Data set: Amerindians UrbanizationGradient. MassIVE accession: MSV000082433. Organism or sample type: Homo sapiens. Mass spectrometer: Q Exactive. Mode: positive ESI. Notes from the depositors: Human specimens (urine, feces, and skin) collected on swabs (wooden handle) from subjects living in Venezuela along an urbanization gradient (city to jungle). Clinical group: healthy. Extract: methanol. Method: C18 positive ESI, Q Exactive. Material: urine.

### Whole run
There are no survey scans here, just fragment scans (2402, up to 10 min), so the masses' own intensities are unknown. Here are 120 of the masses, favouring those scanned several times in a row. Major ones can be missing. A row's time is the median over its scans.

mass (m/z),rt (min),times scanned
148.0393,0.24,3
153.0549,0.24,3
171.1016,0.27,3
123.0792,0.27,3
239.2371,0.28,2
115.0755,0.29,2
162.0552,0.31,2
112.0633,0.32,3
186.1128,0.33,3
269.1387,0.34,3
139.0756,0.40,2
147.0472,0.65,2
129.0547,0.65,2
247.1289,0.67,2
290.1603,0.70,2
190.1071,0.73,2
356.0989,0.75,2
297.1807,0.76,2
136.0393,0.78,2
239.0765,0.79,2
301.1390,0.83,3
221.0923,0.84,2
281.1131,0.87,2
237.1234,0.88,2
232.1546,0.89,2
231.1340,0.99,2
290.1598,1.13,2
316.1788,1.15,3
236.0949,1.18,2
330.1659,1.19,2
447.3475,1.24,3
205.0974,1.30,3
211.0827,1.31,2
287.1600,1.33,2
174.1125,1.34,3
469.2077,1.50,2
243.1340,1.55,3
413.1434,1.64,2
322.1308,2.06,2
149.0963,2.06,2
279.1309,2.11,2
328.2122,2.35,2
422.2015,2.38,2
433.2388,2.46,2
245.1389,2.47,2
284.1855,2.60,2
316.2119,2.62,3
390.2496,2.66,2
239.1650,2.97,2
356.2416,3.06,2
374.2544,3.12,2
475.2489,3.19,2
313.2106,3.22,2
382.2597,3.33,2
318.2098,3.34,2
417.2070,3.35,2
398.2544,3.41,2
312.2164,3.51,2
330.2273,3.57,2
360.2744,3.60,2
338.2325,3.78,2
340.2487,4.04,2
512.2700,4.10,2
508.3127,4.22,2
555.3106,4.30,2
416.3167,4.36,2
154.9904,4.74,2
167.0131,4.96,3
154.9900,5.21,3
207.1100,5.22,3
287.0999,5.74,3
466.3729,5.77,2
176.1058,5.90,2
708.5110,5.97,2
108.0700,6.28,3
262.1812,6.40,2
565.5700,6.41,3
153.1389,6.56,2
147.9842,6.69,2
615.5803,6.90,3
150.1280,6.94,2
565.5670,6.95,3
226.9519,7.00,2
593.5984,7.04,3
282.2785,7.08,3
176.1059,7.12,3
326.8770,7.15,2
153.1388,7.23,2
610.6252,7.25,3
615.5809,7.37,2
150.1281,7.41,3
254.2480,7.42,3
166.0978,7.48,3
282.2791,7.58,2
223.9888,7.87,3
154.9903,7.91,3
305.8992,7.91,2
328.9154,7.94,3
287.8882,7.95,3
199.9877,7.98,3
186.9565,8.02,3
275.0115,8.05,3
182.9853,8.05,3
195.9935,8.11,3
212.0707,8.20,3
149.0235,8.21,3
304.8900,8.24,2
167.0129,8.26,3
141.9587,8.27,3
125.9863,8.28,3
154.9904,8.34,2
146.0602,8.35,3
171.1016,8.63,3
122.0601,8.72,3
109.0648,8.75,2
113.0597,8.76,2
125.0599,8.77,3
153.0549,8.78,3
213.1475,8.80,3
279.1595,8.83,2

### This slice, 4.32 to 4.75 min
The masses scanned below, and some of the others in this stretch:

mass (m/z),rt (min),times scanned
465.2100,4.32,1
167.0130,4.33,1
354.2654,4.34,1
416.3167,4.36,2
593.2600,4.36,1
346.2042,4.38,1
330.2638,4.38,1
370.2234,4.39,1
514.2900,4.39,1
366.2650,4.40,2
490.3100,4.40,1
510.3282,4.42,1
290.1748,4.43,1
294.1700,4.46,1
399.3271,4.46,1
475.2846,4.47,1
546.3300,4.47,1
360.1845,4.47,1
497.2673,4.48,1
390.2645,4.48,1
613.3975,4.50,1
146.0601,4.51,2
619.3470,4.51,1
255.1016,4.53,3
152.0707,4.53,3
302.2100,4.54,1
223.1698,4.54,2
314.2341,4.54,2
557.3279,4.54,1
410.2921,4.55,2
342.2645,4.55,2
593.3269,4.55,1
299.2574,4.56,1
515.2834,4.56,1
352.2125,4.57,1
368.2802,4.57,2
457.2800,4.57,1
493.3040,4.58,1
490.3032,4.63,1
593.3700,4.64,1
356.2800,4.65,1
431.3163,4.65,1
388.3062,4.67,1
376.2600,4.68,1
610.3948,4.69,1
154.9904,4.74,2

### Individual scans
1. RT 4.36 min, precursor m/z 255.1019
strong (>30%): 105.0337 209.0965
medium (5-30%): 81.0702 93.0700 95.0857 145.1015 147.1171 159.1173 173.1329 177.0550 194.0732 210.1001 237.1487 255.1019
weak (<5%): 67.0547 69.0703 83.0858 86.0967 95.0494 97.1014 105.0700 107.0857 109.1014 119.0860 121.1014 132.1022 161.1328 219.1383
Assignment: Fragment formulas: 209.0965 C15H13O+, 105.0337 C7H5O+. [M+H]+ of C16H14O3, probably Ketoprofen, CC(C(=O)O)c1cccc(C(=O)c2ccccc2)c1. Confidence 0.72. Likely class: Benzene and substituted derivatives.
Structure candidates for C16H14O3 [M+H]+, most likely first: Ketoprofen, CC(C(=O)O)c1cccc(C(=O)c2ccccc2)c1, p=0.72; none of these, p=0.28

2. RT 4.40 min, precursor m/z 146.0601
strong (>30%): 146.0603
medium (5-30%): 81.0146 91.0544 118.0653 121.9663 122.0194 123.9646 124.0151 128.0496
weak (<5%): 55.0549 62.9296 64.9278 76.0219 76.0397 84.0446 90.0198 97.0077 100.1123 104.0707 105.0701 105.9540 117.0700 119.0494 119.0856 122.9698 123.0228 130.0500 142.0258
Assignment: Assigned ions: 128.0496 C9H6N+, 118.0653 C8H8N+. Ion formula probably C9H8NO+.

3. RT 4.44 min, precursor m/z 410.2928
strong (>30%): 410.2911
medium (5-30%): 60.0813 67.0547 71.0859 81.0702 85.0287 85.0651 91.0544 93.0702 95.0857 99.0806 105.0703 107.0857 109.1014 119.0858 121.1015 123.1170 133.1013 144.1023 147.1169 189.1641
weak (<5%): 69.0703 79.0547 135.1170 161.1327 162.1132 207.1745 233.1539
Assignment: Assigned ions: 189.1641 C14H21+, 119.0858 C9H11+, 109.1014 C8H13+, 67.0547 C5H7+. C23H40NO5+; most likely C23H39NO5 as [M+H]+. No structure assigned. Confidence 0.82.

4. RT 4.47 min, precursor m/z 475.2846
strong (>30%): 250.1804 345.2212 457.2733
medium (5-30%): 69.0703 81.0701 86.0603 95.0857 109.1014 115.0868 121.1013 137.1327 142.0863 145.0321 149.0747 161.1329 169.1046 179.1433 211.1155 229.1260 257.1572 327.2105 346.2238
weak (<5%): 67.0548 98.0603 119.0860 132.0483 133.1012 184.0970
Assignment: Fragments: 457.2733 C23H41N2O5S+, 345.2212 C17H33N2O3S+, 257.1572 C14H25O2S+, 250.1804 C15H24NO2+, 115.0868 C5H11N2O+, 86.0603 C4H8NO+. C23H43N2O6S+; most likely C23H42N2O6S as [M+H]+. No structure assigned. Confidence 0.84.

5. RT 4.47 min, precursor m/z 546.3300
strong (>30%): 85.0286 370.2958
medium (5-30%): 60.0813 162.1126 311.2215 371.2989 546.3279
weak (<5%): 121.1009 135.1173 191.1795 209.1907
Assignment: Fragment formulas: 370.2958 C21H40NO4+, 311.2215 C18H31O4+, 85.0286 C4H5O2+, 60.0813 C3H10N+. Ion formula probably C27H48NO10+. Confidence 0.51.

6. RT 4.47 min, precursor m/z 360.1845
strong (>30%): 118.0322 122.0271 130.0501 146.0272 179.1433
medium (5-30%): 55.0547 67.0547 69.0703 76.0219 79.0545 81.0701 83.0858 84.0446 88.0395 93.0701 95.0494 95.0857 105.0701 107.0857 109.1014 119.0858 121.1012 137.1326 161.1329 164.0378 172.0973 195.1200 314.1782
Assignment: Fragment formulas: 179.1433 C12H19O+, 130.0501 C5H8NO3+. Composition C17H30NO5S+; not identified further. Confidence 0.99. Likely class: Carboxylic acids and derivatives.

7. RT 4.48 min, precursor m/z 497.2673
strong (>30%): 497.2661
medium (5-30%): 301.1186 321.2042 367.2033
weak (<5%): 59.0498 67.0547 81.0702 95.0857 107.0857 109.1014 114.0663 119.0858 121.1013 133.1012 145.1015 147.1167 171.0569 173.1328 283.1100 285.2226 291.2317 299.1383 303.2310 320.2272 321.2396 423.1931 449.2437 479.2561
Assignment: Appears at about the same time as scan 4, and the two masses fit one molecule, C23H42N2O6S, as [M+H]+ there and [M+Na]+ here. The ion is then C23H42N2NaO6S+.

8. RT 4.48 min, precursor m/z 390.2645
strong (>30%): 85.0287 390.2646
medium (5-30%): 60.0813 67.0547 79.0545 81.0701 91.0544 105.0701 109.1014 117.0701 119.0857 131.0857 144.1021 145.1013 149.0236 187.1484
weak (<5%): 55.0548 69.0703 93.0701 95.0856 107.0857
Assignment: Peaks explained: 131.0857 C10H11+, 117.0701 C9H9+, 85.0287 C4H5O2+, 60.0813 C3H10N+. Composition C23H36NO4+; not identified further. Confidence 0.99. Likely class: Fatty Acyls.

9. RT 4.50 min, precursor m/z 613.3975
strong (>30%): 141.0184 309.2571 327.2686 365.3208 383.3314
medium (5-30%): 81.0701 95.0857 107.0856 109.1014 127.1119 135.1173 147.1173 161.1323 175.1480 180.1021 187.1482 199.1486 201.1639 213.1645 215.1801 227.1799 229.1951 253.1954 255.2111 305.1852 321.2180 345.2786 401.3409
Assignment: Peaks explained: 383.3314 C27H43O+, 327.2686 C23H35O+. C33H57O10+; most likely C33H56O10 as [M+H]+. No structure assigned. Confidence 0.80. Likely class: Steroids and steroid derivatives.

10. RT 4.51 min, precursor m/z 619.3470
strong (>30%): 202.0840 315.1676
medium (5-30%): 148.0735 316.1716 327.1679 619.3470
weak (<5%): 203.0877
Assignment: Peaks explained: 202.0840 C10H13NNaO2+, 148.0735 C7H11NNaO+. [M+Na]+ of C33H48N4O6, probably Stercobilinogen, CCC1C(=O)NC(Cc2[nH]c(Cc3[nH]c(CC4NC(=O)C(C)C4CC)c(C)c3CCC(=O)O)c(CCC(=O)O)c2C)C1C. Confidence 0.77.
Structure candidates for C33H48N4O6 [M+Na]+, most likely first: Stercobilinogen, CCC1C(=O)NC(Cc2[nH]c(Cc3[nH]c(CC4NC(=O)C(C)C4CC)c(C)c3CCC(=O)O)c(CCC(=O)O)c2C)C1C, p=0.77; none of these, p=0.23

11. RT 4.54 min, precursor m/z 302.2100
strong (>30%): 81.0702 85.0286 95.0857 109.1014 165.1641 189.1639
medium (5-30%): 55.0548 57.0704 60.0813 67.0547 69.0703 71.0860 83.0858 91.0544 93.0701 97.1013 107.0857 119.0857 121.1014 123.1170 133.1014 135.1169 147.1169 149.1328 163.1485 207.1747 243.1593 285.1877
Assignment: Fragments with one fitting formula: 165.1641 C12H21+, 109.1014 C8H13+, 95.0857 C7H11+, 85.0286 C4H5O2+, 81.0702 C6H9+. Commonly read as 85.0286 (the acylcarnitine marker), though other structures fit.

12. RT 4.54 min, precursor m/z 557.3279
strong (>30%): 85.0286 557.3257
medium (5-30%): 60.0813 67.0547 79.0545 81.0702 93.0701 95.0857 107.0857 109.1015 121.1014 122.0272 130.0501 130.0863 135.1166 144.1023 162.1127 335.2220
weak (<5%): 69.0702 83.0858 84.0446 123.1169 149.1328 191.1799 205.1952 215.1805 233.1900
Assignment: Fragments with one fitting formula: 162.1127 C7H16NO3+, 130.0501 C5H8NO3+, 121.1014 C9H13+, 85.0286 C4H5O2+, 60.0813 C3H10N+. Commonly read as 85.0286 (the acylcarnitine marker), though other structures fit.

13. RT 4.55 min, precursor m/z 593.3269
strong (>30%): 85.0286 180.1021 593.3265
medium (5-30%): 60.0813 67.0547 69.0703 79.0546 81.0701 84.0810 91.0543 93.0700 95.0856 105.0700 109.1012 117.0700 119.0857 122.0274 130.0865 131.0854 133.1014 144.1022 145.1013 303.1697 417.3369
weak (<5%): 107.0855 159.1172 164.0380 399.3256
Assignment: Tentative formulas, best first: C27H49N2O12+ 0.13. Fragments with one fitting formula: 144.1022 C7H14NO2+, 130.0865 C6H12NO2+, 85.0286 C4H5O2+, 81.0701 C6H9+, 60.0813 C3H10N+. Commonly read as 85.0286 (the acylcarnitine marker), though other structures fit.

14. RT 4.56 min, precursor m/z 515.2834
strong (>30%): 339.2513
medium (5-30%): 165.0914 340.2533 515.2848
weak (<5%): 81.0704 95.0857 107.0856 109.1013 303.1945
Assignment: C24H44NaO10+; most likely C24H44O10 as [M+Na]+. No structure assigned. This ion alone may not settle the call. Confidence 0.76.

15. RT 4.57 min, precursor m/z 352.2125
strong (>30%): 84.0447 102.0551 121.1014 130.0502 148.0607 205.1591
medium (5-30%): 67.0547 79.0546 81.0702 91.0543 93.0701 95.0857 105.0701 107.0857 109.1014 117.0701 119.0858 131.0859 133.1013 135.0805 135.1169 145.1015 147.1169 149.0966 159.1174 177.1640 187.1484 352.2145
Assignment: Fragments: 148.0607 C5H10NO4+, 130.0502 C5H8NO3+, 121.1014 C9H13+. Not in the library, but it fragments like FA 16:3 amide of glutamic acid offset by -28.0313 = -C2H4. 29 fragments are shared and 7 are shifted. So [M+H]+ of C19H29NO5. Likely change: C2H4 fewer (chain two carbons shorter).

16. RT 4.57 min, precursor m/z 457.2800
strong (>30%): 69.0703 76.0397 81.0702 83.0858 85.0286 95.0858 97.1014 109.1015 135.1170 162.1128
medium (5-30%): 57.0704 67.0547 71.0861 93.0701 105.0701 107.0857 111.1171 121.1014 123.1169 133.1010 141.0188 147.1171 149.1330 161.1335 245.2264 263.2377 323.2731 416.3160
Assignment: Fragment formulas: 95.0858 C7H11+, 85.0286 C4H5O2+. Ion formula probably C24H41O8+. Confidence 0.55.

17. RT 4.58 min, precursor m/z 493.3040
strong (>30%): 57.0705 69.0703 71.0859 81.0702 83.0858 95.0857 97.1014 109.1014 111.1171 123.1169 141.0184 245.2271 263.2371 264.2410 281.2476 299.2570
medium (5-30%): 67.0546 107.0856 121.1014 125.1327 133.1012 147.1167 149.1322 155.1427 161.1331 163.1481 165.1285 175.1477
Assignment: Peaks explained: 263.2371 C18H31O+, 245.2271 C18H29+, 141.0184 C6H5O4+, 97.1014 C7H13+, 83.0858 C6H11+, 81.0702 C6H9+. C24H45O10+; most likely C24H44O10 as [M+H]+. No structure assigned. Confidence 0.81.

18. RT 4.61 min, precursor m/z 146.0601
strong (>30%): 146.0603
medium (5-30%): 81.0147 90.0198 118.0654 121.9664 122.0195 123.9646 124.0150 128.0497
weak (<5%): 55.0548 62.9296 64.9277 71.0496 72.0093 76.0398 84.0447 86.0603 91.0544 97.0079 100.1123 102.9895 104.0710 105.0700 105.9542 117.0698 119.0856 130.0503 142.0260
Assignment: Assigned product ions: 128.0497 C9H6N+, 118.0654 C8H8N+, 91.0544 C7H7+. Ion formula probably C9H8NO+.

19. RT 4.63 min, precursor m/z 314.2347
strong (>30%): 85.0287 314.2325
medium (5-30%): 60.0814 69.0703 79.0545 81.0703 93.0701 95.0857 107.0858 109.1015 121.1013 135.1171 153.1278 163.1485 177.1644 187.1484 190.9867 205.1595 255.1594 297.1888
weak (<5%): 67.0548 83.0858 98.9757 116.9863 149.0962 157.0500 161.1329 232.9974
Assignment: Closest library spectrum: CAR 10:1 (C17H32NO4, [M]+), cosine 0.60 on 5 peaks; too weak to name it. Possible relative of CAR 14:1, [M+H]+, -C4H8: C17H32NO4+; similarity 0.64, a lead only. Fragments with one fitting formula: 163.1485 C12H19+, 121.1013 C9H13+, 107.0858 C8H11+, 93.0701 C7H9+, 85.0287 C4H5O2+. Commonly read as 85.0287 (the acylcarnitine marker), though other structures fit.

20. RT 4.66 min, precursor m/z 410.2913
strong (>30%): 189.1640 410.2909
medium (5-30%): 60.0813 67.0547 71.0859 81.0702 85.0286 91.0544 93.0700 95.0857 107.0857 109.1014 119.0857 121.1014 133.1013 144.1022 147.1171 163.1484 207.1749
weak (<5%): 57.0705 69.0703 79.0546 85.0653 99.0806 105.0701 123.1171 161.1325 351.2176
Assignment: Assigned ions: 189.1640 C14H21+, 119.0857 C9H11+. C23H40NO5+; most likely C23H39NO5 as [M+H]+. No structure assigned. Confidence 0.82.

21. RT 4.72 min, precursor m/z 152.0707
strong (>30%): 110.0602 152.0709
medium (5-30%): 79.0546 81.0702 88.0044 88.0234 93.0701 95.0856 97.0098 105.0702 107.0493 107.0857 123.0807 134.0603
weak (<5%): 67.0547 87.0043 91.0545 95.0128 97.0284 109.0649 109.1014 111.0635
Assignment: Assigned product ions: 134.0603 C8H8NO+, 110.0602 C6H8NO+, 107.0493 C7H7O+, 93.0701 C7H9+. C8H10NO2+; most likely C8H9NO2 as [M+H]+. No structure assigned. Confidence 0.82.
Structure candidates for C8H9NO2 [M+H]+, most likely first: Acetaminophen, CC(=O)Nc1ccc(O)cc1, p=0.25; 3-Acetamidophenol, CC(=O)Nc1cccc(O)c1, p=0.13; N-(6-oxocyclohexa-1,4-dien-1-yl)acetamide, CC(=O)NC1=CCC=CC1=O, p=0.03; none of these, p=0.59

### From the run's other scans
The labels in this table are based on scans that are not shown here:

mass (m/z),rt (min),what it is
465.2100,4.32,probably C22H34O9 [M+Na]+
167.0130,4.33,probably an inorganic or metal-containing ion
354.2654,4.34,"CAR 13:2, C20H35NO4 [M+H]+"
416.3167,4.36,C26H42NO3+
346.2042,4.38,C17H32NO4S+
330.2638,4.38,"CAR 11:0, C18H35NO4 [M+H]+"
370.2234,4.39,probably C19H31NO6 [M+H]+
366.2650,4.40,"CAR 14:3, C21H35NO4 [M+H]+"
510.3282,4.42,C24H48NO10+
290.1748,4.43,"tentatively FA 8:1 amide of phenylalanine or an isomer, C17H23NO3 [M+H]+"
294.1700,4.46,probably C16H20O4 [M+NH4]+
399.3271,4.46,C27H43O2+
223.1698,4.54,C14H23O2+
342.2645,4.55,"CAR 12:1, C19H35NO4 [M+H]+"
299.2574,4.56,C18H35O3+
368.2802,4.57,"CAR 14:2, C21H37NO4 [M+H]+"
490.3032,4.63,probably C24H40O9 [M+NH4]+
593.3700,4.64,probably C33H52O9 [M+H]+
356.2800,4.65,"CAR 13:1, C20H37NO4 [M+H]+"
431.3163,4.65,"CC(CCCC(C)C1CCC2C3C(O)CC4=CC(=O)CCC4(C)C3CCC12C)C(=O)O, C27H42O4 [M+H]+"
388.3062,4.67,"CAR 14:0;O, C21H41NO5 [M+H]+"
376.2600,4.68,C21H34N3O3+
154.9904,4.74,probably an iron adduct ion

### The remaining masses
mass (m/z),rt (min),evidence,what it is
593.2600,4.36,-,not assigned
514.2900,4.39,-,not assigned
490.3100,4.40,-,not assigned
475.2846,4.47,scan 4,probably C23H42N2O6S [M+H]+
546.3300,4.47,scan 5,tentatively C27H48NO10+
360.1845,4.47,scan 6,C17H30NO5S+
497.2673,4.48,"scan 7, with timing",probably [M+Na]+ of the molecule that gives 475.2846 (C23H42N2O6S)
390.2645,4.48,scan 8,C23H36NO4+
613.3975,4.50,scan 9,probably C33H56O10 [M+H]+
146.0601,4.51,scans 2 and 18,tentatively C9H8NO+
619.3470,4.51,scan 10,"likely Stercobilinogen, C33H48N4O6 [M+Na]+"
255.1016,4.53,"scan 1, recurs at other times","likely Ketoprofen, C16H14O3 [M+H]+ (perhaps background, or a peak's tail)"
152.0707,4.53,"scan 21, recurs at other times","probably C8H9NO2 [M+H]+ (perhaps background, or a peak's tail)"
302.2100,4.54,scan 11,not assigned
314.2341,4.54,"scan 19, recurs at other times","not assigned (perhaps background, or a peak's tail)"
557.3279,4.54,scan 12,not assigned
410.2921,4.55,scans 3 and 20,probably C23H39NO5 [M+H]+
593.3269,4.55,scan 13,not assigned
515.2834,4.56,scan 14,probably C24H44O10 [M+Na]+
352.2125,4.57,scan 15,probably C19H29NO5 [M+H]+
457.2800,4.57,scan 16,tentatively C24H41O8+
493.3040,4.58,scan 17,probably C24H44O10 [M+H]+
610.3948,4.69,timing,probably [M+NH4]+ of the molecule that gives 593.3700 (C33H52O9)

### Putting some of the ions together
- At 4.47 min, 2 masses probably come from one molecule, C23H42N2O6S: 475.2846 [M+H]+ and 497.2673 [M+Na]+.
- At 4.64 min, 2 masses probably come from one molecule, C33H52O9: 593.3700 [M+H]+ and 610.3948 [M+NH4]+.